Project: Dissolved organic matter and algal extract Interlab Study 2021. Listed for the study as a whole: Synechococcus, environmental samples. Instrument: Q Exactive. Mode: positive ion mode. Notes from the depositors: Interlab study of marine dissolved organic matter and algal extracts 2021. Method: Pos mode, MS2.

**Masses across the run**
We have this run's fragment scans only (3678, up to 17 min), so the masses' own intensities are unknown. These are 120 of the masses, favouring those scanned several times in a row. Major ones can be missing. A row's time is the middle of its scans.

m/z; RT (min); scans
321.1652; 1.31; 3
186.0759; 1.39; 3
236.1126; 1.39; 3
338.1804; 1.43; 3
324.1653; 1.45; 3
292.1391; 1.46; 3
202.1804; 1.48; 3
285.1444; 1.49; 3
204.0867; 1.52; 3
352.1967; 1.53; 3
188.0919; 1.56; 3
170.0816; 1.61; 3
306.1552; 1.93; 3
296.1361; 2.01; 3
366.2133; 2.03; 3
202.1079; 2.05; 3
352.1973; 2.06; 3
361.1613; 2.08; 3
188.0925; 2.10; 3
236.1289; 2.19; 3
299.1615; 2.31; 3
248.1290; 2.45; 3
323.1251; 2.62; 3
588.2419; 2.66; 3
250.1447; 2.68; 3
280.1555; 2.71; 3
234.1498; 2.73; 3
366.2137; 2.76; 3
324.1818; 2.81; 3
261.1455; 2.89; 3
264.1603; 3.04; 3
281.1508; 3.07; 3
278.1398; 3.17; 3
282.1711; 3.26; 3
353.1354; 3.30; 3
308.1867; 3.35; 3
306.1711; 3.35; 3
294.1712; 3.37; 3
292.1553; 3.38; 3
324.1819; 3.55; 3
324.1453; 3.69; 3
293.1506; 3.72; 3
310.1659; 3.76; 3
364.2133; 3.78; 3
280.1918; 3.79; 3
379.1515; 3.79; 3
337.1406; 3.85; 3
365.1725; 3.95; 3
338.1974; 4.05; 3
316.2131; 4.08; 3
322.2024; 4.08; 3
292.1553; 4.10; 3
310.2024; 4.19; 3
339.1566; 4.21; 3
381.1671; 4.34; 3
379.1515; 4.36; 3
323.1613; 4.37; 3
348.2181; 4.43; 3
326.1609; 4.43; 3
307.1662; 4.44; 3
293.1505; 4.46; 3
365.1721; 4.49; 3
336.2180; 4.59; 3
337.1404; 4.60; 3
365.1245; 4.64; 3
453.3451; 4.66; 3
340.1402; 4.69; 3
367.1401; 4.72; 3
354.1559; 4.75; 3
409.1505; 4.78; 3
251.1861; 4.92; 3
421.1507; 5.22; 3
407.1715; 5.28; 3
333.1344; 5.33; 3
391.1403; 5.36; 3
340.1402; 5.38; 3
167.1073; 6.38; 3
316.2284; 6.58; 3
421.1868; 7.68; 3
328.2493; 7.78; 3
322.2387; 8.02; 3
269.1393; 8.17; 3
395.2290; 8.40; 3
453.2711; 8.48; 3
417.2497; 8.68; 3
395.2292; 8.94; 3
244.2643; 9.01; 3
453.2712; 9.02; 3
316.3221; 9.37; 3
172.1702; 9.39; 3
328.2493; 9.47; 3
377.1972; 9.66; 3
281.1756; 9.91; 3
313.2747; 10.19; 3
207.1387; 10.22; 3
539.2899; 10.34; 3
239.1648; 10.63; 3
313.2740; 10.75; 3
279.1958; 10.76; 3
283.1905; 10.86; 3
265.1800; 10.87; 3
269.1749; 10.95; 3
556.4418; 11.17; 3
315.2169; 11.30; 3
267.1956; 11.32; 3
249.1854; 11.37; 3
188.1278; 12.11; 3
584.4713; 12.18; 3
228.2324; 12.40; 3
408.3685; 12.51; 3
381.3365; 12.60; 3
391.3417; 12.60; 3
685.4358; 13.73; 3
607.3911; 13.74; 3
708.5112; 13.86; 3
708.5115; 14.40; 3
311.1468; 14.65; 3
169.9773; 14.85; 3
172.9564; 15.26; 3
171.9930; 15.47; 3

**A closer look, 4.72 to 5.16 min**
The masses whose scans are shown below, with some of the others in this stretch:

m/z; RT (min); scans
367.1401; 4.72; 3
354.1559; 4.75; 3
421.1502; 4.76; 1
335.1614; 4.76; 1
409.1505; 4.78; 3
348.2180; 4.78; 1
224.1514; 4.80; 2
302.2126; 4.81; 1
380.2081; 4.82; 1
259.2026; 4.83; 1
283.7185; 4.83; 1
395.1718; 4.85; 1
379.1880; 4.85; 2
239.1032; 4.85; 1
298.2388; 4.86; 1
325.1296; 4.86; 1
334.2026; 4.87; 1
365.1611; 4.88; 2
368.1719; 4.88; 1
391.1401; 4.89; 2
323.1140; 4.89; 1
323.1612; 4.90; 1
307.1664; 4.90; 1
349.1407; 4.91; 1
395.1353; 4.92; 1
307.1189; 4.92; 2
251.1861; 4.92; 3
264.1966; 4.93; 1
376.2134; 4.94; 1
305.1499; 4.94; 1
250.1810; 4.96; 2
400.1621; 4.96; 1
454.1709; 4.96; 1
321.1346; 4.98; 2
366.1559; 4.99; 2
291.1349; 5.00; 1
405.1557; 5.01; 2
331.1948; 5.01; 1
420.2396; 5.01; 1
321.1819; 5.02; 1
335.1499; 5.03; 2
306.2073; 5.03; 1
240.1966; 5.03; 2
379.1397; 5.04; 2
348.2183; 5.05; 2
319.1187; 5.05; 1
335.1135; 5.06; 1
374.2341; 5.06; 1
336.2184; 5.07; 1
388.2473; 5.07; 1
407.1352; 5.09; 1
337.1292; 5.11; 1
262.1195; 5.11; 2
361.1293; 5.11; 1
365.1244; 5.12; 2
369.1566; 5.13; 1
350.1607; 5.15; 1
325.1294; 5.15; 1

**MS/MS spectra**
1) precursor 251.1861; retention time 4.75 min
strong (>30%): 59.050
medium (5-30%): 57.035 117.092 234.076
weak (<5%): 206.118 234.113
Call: Ion C12H27O5+, likely [M+H]+ of C12H26O5; structure open. A better scan would help confirm this.
Annotated peaks:
  57.035 C3H5O+
  59.050 C3H7O+
  117.092 C6H13O2+
Structure candidates for C12H26O5 [M+H]+, most likely first:
  Tetrapropylene glycol, CC(O)COC(C)COC(C)COC(C)CO: 0.48
  CC(O)COCC(C)OC(C)COCC(C)O: 0.06
  1-[2-[2-(2-hydroxypropoxy)propoxy]propoxy]propan-2-ol, CC(O)COCC(C)OCC(C)OCC(C)O: 0.05
  3-[3-[3-(3-hydroxypropoxy)propoxy]propoxy]propan-1-ol, OCCCOCCCOCCCOCCCO: 0.03
  not listed: 0.38

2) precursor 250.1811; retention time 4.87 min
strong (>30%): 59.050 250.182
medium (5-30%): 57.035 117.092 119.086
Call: Ion formula C15H24NO2+; adduct and structure open.
Annotated peaks:
  57.035 C3H5O+
  59.050 C3H7O+
  117.092 C6H13O2+
  119.086 C9H11+
  250.182 C15H24NO2+ precursor

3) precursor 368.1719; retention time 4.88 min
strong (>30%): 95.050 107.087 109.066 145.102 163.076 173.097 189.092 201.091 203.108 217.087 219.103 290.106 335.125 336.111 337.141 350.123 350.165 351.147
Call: Tentative composition C18H26NO7+.
Annotated peaks:
  95.050 C6H7O+
  107.087 C8H11+
  109.066 C7H9O+
  145.102 C11H13+
  163.076 C10H11O2+
  173.097 C12H13O+
  189.092 C12H13O2+
  201.091 C13H13O2+
  203.108 C13H15O2+
  217.087 C13H13O3+
  219.103 C13H15O3+
  351.147 C18H23O7+ (NH3 lost)

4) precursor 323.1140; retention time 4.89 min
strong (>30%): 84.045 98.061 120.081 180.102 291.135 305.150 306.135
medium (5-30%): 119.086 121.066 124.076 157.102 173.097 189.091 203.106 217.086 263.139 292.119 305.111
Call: Probably not a sample metabolite as such: calcium adduct ion, CaC10H23N2O7+.

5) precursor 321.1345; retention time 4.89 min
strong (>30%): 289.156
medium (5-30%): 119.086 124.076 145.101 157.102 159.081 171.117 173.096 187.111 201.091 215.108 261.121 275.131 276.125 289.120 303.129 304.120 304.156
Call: Ion C17H21O6+, likely [M+H]+ of C17H20O6; structure open.

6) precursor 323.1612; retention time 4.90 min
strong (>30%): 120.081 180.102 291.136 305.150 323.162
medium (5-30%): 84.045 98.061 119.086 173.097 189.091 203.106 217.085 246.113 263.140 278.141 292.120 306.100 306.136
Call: Tentative composition C16H23N2O5+.
Annotated peaks:
  84.045 C4H6NO+
  98.061 C5H8NO+
  119.086 C9H11+
  120.081 C8H10N+
  173.097 C12H13O+
  180.102 C10H14NO2+
  189.091 C12H13O2+
  203.106 C13H15O2+
  246.113 C14H16NO3+ (C2H7NO2 lost)
  263.140 C14H19N2O3+ (C2H4O2 lost)
  278.141 C15H20NO4+ (CH3NO lost)
  291.136 C15H19N2O4+ (CH4O lost)
  292.120 C15H18NO5+ (CH5N lost)
  305.150 C16H21N2O4+ (H2O lost)
  306.136 C16H20NO5+ (NH3 lost)
  323.162 C16H23N2O5+ precursor

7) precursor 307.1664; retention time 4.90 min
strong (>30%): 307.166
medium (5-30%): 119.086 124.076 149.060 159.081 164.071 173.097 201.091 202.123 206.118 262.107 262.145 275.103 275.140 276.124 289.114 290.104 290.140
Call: Tentative composition C16H23N2O4+.
Annotated peaks:
  119.086 C9H11+
  124.076 C7H10NO+
  149.060 C9H9O2+
  159.081 C11H11O+
  164.071 C9H10NO2+
  173.097 C12H13O+
  201.091 C13H13O2+
  202.123 C13H16NO+
  206.118 C12H16NO2+
  262.107 C14H16NO4+ (C2H7N lost)
  262.145 C15H20NO3+ (CH3NO lost)
  275.140 C15H19N2O3+ (CH4O lost)
  276.124 C15H18NO4+ (CH5N lost)
  290.140 C16H20NO4+ (NH3 lost)
  307.166 C16H23N2O4+ precursor

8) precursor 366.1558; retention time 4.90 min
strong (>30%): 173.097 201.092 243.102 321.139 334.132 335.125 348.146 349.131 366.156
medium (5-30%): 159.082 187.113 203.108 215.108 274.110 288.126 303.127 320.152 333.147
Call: Tentative composition C18H24NO7+.
Annotated peaks:
  159.082 C11H11O+
  173.097 C12H13O+
  187.113 C13H15O+
  201.092 C13H13O2+
  203.108 C13H15O2+
  215.108 C14H15O2+
  243.102 C15H15O3+
  274.110 C15H16NO4+ (C3H8O3 lost)
  288.126 C16H18NO4+ (C2H6O3 lost)
  320.152 C17H22NO5+ (CH2O2 lost)
  334.132 C17H20NO6+ (CH4O lost)
  348.146 C18H22NO6+ (H2O lost)
  349.131 C18H21O7+ (NH3 lost)
  366.156 C18H24NO7+ precursor

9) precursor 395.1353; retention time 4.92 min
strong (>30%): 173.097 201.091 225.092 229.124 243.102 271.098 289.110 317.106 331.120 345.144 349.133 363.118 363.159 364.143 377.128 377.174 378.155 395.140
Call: Tentative composition C19H23O9+.
Annotated peaks:
  173.097 C12H13O+
  201.091 C13H13O2+
  225.092 C15H13O2+
  229.124 C15H17O2+
  243.102 C15H15O3+
  271.098 C16H15O4+
  289.110 C16H17O5+
  331.120 C18H19O6+ (CH2O2 + H2O lost)

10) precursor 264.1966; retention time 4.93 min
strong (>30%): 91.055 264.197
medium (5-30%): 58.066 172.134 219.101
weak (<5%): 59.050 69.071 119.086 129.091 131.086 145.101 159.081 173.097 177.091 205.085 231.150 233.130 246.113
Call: Ion C16H26NO2+, likely [M]+ of C16H26NO2; structure open. Likely class: Benzene and substituted derivatives.
Annotated peaks:
  58.066 C3H8N+
  59.050 C3H7O+
  69.071 C5H9+
  91.055 C7H7+
  119.086 C9H11+
  129.091 C7H13O2+
  131.086 C10H11+
  145.101 C11H13+
  172.134 C9H18NO2+ (C7H8 lost)
  177.091 C11H13O2+ (C5H13N lost)
  264.197 C16H26NO2+ precursor

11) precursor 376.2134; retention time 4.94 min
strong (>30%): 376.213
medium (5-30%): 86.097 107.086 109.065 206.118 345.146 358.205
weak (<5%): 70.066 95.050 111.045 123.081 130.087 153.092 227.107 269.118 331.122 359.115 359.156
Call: Tentative composition C21H30NO5+.
Annotated peaks:
  70.066 C4H8N+
  86.097 C5H12N+
  95.050 C6H7O+
  107.086 C8H11+
  109.065 C7H9O+
  111.045 C6H7O2+
  130.087 C6H12NO2+
  153.092 C9H13O2+
  206.118 C12H16NO2+
  227.107 C15H15O2+
  358.205 C21H28NO4+ (H2O lost)
  376.213 C21H30NO5+ precursor

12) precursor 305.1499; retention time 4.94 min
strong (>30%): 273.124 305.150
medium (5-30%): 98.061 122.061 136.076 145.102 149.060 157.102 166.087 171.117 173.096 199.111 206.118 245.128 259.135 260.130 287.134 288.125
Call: Tentative composition C16H21N2O4+.
Annotated peaks:
  98.061 C5H8NO+
  122.061 C7H8NO+
  136.076 C8H10NO+
  145.102 C11H13+
  149.060 C9H9O2+
  157.102 C12H13+
  166.087 C9H12NO2+
  171.117 C13H15+
  173.096 C12H13O+
  199.111 C14H15O+
  206.118 C12H16NO2+ (C4H5NO2 lost)
  245.128 C14H17N2O2+ (C2H4O2 lost)
  260.130 C15H18NO3+ (CH3NO lost)
  273.124 C15H17N2O3+ (CH4O lost)
  288.125 C16H18NO4+ (NH3 lost)
  305.150 C16H21N2O4+ precursor

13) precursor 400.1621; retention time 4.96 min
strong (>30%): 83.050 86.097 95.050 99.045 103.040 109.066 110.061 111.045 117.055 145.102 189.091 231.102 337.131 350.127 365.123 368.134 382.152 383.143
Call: Tentative composition C18H26NO9+.
Annotated peaks:
  83.050 C5H7O+
  86.097 C5H12N+
  95.050 C6H7O+
  99.045 C5H7O2+
  103.040 C4H7O3+
  109.066 C7H9O+
  110.061 C6H8NO+
  111.045 C6H7O2+
  117.055 C5H9O3+
  145.102 C11H13+
  189.091 C12H13O2+
  231.102 C14H15O3+
  337.131 C17H21O7+ (CH5NO2 lost)
  350.127 C17H20NO7+
  365.123 C18H21O8+ (H2O + NH3 lost)
  368.134 C17H22NO8+ (CH4O lost)
  382.152 C18H24NO8+ (H2O lost)

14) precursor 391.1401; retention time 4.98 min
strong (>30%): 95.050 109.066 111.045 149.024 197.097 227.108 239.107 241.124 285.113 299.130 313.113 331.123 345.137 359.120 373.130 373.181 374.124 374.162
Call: Ion formula C20H23O8+; adduct and structure open.
Annotated peaks:
  95.050 C6H7O+
  109.066 C7H9O+
  111.045 C6H7O2+
  149.024 C8H5O3+
  197.097 C14H13O+
  227.108 C15H15O2+
  239.107 C16H15O2+
  241.124 C16H17O2+
  285.113 C17H17O4+
  299.130 C18H19O4+ (C2H4O4 lost)
  345.137 C19H21O6+ (CH2O2 lost)
  373.130 C20H21O7+ (H2O lost)
Structure candidates for C20H22O8 [M+H]+, most likely first:
  COC(=O)C(C)C1OC(=O)C=C2C1=CC1OC(=O)C3(C)C(O)C4OC4C2(C)C13: 0.13
  Cordyanhydride A, CCC=CC1=C(CC(CC)CC2=C(CCC(=O)O)C(=O)OC2=O)C(=O)OC1=O: 0.03
  not listed: 0.84

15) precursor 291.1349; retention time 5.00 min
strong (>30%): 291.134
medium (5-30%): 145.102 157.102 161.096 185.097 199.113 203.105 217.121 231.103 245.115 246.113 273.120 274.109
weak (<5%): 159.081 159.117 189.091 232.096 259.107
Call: Tentative composition C15H19N2O4+.
Annotated peaks:
  145.102 C11H13+
  157.102 C12H13+
  159.081 C11H11O+
  159.117 C12H15+
  161.096 C11H13O+
  185.097 C13H13O+
  189.091 C12H13O2+
  199.113 C14H15O+ (CH4N2O3 lost)
  203.105 C8H15N2O4+ (C7H4 lost)
  231.103 C14H15O3+ (CH4N2O lost)
  232.096 C13H14NO3+ (C2H5NO lost)
  246.113 C14H16NO3+ (CH3NO lost)
  259.107 C14H15N2O3+ (CH4O lost)
  274.109 C15H16NO4+ (NH3 lost)
  291.134 C15H19N2O4+ precursor

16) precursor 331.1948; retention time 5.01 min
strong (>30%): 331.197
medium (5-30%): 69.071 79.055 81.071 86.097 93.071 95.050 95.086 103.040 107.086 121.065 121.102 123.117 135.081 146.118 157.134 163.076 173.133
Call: Fragments with one fitting formula: 173.133 C13H17+, 123.117 C9H15+, 107.086 C8H11+, 103.040 C4H7O3+, 95.086 C7H11+, 95.050 C6H7O+, 93.071 C7H9+, 86.097 C5H12N+, 81.071 C6H9+, 79.055 C6H7+, 69.071 C5H9+. Often a marker: 86.097 (leucine or isoleucine immonium); isomers are possible.

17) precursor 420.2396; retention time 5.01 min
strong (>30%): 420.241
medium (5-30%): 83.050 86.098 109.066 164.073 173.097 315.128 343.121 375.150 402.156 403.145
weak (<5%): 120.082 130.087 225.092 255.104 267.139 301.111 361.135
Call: Tentative composition C23H34NO6+.
Annotated peaks:
  83.050 C5H7O+
  86.098 C5H12N+
  109.066 C7H9O+
  120.082 C8H10N+
  130.087 C6H12NO2+
  173.097 C12H13O+
  225.092 C15H13O2+
  420.241 C23H34NO6+ precursor
Structure candidates for C23H30O6 [M+NH4]+, most likely first:
  Cortisone acetate, CC(=O)OCC(=O)C1(O)CCC2C3CCC4=CC(=O)CCC4(C)C3C(=O)CC21C: 0.19
  prednisolone acetate, CC(=O)OCC(=O)C1(O)CCC2C3CCC4=CC(=O)C=CC4(C)C3C(O)CC21C: 0.08
  CC(=O)OCC(=O)C1(O)CCC2C3CCC4=CC(=O)CCC4(C)C34OC4CC21C: 0.04
  not listed: 0.69

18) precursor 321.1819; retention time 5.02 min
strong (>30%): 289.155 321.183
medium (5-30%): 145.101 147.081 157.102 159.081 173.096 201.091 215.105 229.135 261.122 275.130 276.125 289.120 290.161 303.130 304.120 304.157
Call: Tentative composition C17H25N2O4+. A better scan would help confirm this.
Annotated peaks:
  145.101 C11H13+
  147.081 C10H11O+
  157.102 C12H13+
  159.081 C11H11O+
  173.096 C12H13O+
  201.091 C13H13O2+
  215.105 C9H15N2O4+
  229.135 C14H17N2O+ (C3H8O3 lost)
  275.130 C16H19O4+ (CH6N2 lost)
  276.125 C15H18NO4+ (C2H7N lost)
  289.155 C16H21N2O3+ (CH4O lost)
  304.157 C17H22NO4+ (NH3 lost)
  321.183 C17H25N2O4+ precursor

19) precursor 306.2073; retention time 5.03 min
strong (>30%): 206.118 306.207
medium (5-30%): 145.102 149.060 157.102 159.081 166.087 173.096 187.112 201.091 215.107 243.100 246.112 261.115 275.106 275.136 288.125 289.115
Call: Ion formula C18H28NO3+; adduct and structure open.
Annotated peaks:
  145.102 C11H13+
  149.060 C9H9O2+
  157.102 C12H13+
  159.081 C11H11O+
  166.087 C9H12NO2+
  173.096 C12H13O+
  187.112 C13H15O+
  206.118 C12H16NO2+
  306.207 C18H28NO3+ precursor

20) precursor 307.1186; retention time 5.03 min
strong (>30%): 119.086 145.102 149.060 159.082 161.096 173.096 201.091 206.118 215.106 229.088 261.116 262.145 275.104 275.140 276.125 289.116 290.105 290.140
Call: Ion formula C16H19O6+; adduct and structure open.

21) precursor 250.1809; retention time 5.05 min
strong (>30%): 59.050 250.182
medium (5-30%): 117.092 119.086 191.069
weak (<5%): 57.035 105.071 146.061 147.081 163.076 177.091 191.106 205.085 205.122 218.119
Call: Ion formula C15H24NO2+; adduct and structure open. A better scan would help confirm this.
Annotated peaks:
  57.035 C3H5O+
  59.050 C3H7O+
  105.071 C8H9+
  117.092 C6H13O2+
  119.086 C9H11+
  147.081 C10H11O+
  163.076 C10H11O2+ (C5H13N lost)
  177.091 C11H13O2+ (C4H11N lost)
  191.106 C12H15O2+ (C3H9N lost)
  205.122 C13H17O2+ (C2H7N lost)
  250.182 C15H24NO2+ precursor

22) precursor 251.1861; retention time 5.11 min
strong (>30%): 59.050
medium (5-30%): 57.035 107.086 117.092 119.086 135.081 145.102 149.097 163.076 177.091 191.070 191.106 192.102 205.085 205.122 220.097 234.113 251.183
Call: [M+H]+ of C12H26O5; best candidate, uncertain: Tetrapropylene glycol, CC(O)COC(C)COC(C)COC(C)CO. Likely class: Organooxygen compounds.
Annotated peaks:
  57.035 C3H5O+
  59.050 C3H7O+
  107.086 C8H11+
  117.092 C6H13O2+
  119.086 C9H11+
  135.081 C9H11O+
  149.097 C10H13O+
Structure candidates for C12H26O5 [M+H]+, most likely first:
  Tetrapropylene glycol, CC(O)COC(C)COC(C)COC(C)CO: 0.51
  CC(O)COC(C)COCC(C)OCC(C)O: 0.05
  not listed: 0.44

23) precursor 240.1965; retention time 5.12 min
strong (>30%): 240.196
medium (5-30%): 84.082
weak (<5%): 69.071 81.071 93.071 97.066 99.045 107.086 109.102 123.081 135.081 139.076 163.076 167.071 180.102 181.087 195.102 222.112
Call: Ion formula C14H26NO2+; adduct and structure open.
Annotated peaks:
  69.071 C5H9+
  81.071 C6H9+
  84.082 C5H10N+
  93.071 C7H9+
  97.066 C6H9O+
  99.045 C5H7O2+
  107.086 C8H11+
  109.102 C8H13+
  139.076 C8H11O2+
  240.196 C14H26NO2+ precursor

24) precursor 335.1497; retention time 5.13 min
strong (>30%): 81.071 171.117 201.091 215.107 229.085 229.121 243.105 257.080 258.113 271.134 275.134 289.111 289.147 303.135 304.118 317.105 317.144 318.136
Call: Ion C18H23O6+, likely [M+H]+ of C18H22O6; structure open.
Annotated peaks:
  81.071 C6H9+
  171.117 C13H15+
  201.091 C13H13O2+
  215.107 C14H15O2+
  229.085 C14H13O3+
  257.080 C15H13O4+
  258.113 C12H18O6+•
  271.134 C17H19O3+ (CH2O2 + H2O lost)

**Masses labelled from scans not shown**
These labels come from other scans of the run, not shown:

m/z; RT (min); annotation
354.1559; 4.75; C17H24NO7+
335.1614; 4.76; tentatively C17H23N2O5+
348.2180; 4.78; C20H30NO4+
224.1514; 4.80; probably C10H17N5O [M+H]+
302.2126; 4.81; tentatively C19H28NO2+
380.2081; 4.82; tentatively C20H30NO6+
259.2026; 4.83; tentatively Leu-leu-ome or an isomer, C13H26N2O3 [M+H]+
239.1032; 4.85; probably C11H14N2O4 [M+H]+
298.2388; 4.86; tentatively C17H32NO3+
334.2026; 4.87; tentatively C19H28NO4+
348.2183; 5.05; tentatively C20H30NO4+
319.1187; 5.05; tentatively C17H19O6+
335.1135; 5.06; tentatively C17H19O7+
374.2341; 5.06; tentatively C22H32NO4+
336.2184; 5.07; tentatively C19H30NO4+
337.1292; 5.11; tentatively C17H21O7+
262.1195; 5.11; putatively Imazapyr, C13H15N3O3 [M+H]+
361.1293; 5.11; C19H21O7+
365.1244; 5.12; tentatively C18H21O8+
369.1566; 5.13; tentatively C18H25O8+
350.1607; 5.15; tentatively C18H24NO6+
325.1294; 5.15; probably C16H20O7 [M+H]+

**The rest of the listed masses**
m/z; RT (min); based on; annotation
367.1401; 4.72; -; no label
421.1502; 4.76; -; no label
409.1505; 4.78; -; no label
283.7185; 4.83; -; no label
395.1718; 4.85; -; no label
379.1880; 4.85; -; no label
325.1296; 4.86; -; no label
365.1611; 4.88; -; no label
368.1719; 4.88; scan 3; tentatively C18H26NO7+
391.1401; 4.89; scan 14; C20H23O8+
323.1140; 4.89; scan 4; probably a calcium adduct ion
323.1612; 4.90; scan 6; tentatively C16H23N2O5+
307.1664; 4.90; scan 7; tentatively C16H23N2O4+
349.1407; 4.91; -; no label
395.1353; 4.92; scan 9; tentatively C19H23O9+
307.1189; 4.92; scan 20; probably C16H19O6+
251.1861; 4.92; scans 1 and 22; tentatively Tetrapropylene glycol, C12H26O5 [M+H]+, usually a lab contaminant
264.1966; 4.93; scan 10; probably C16H26NO2 [M]+
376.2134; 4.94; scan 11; tentatively C21H30NO5+
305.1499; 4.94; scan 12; tentatively C16H21N2O4+
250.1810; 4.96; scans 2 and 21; C15H24NO2+
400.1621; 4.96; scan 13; tentatively C18H26NO9+
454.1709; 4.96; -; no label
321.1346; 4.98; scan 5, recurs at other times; probably C17H20O6 [M+H]+ (perhaps background, or a peak's tail)
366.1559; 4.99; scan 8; tentatively C18H24NO7+
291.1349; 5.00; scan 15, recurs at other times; tentatively C15H19N2O4+ (perhaps background, or a peak's tail)
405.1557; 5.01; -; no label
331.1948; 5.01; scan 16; no label
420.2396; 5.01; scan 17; tentatively C23H34NO6+
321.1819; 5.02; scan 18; tentatively C17H25N2O4+
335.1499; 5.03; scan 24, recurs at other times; probably C18H22O6 [M+H]+ (perhaps background, or a peak's tail)
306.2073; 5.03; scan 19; C18H28NO3+
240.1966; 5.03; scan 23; C14H26NO2+
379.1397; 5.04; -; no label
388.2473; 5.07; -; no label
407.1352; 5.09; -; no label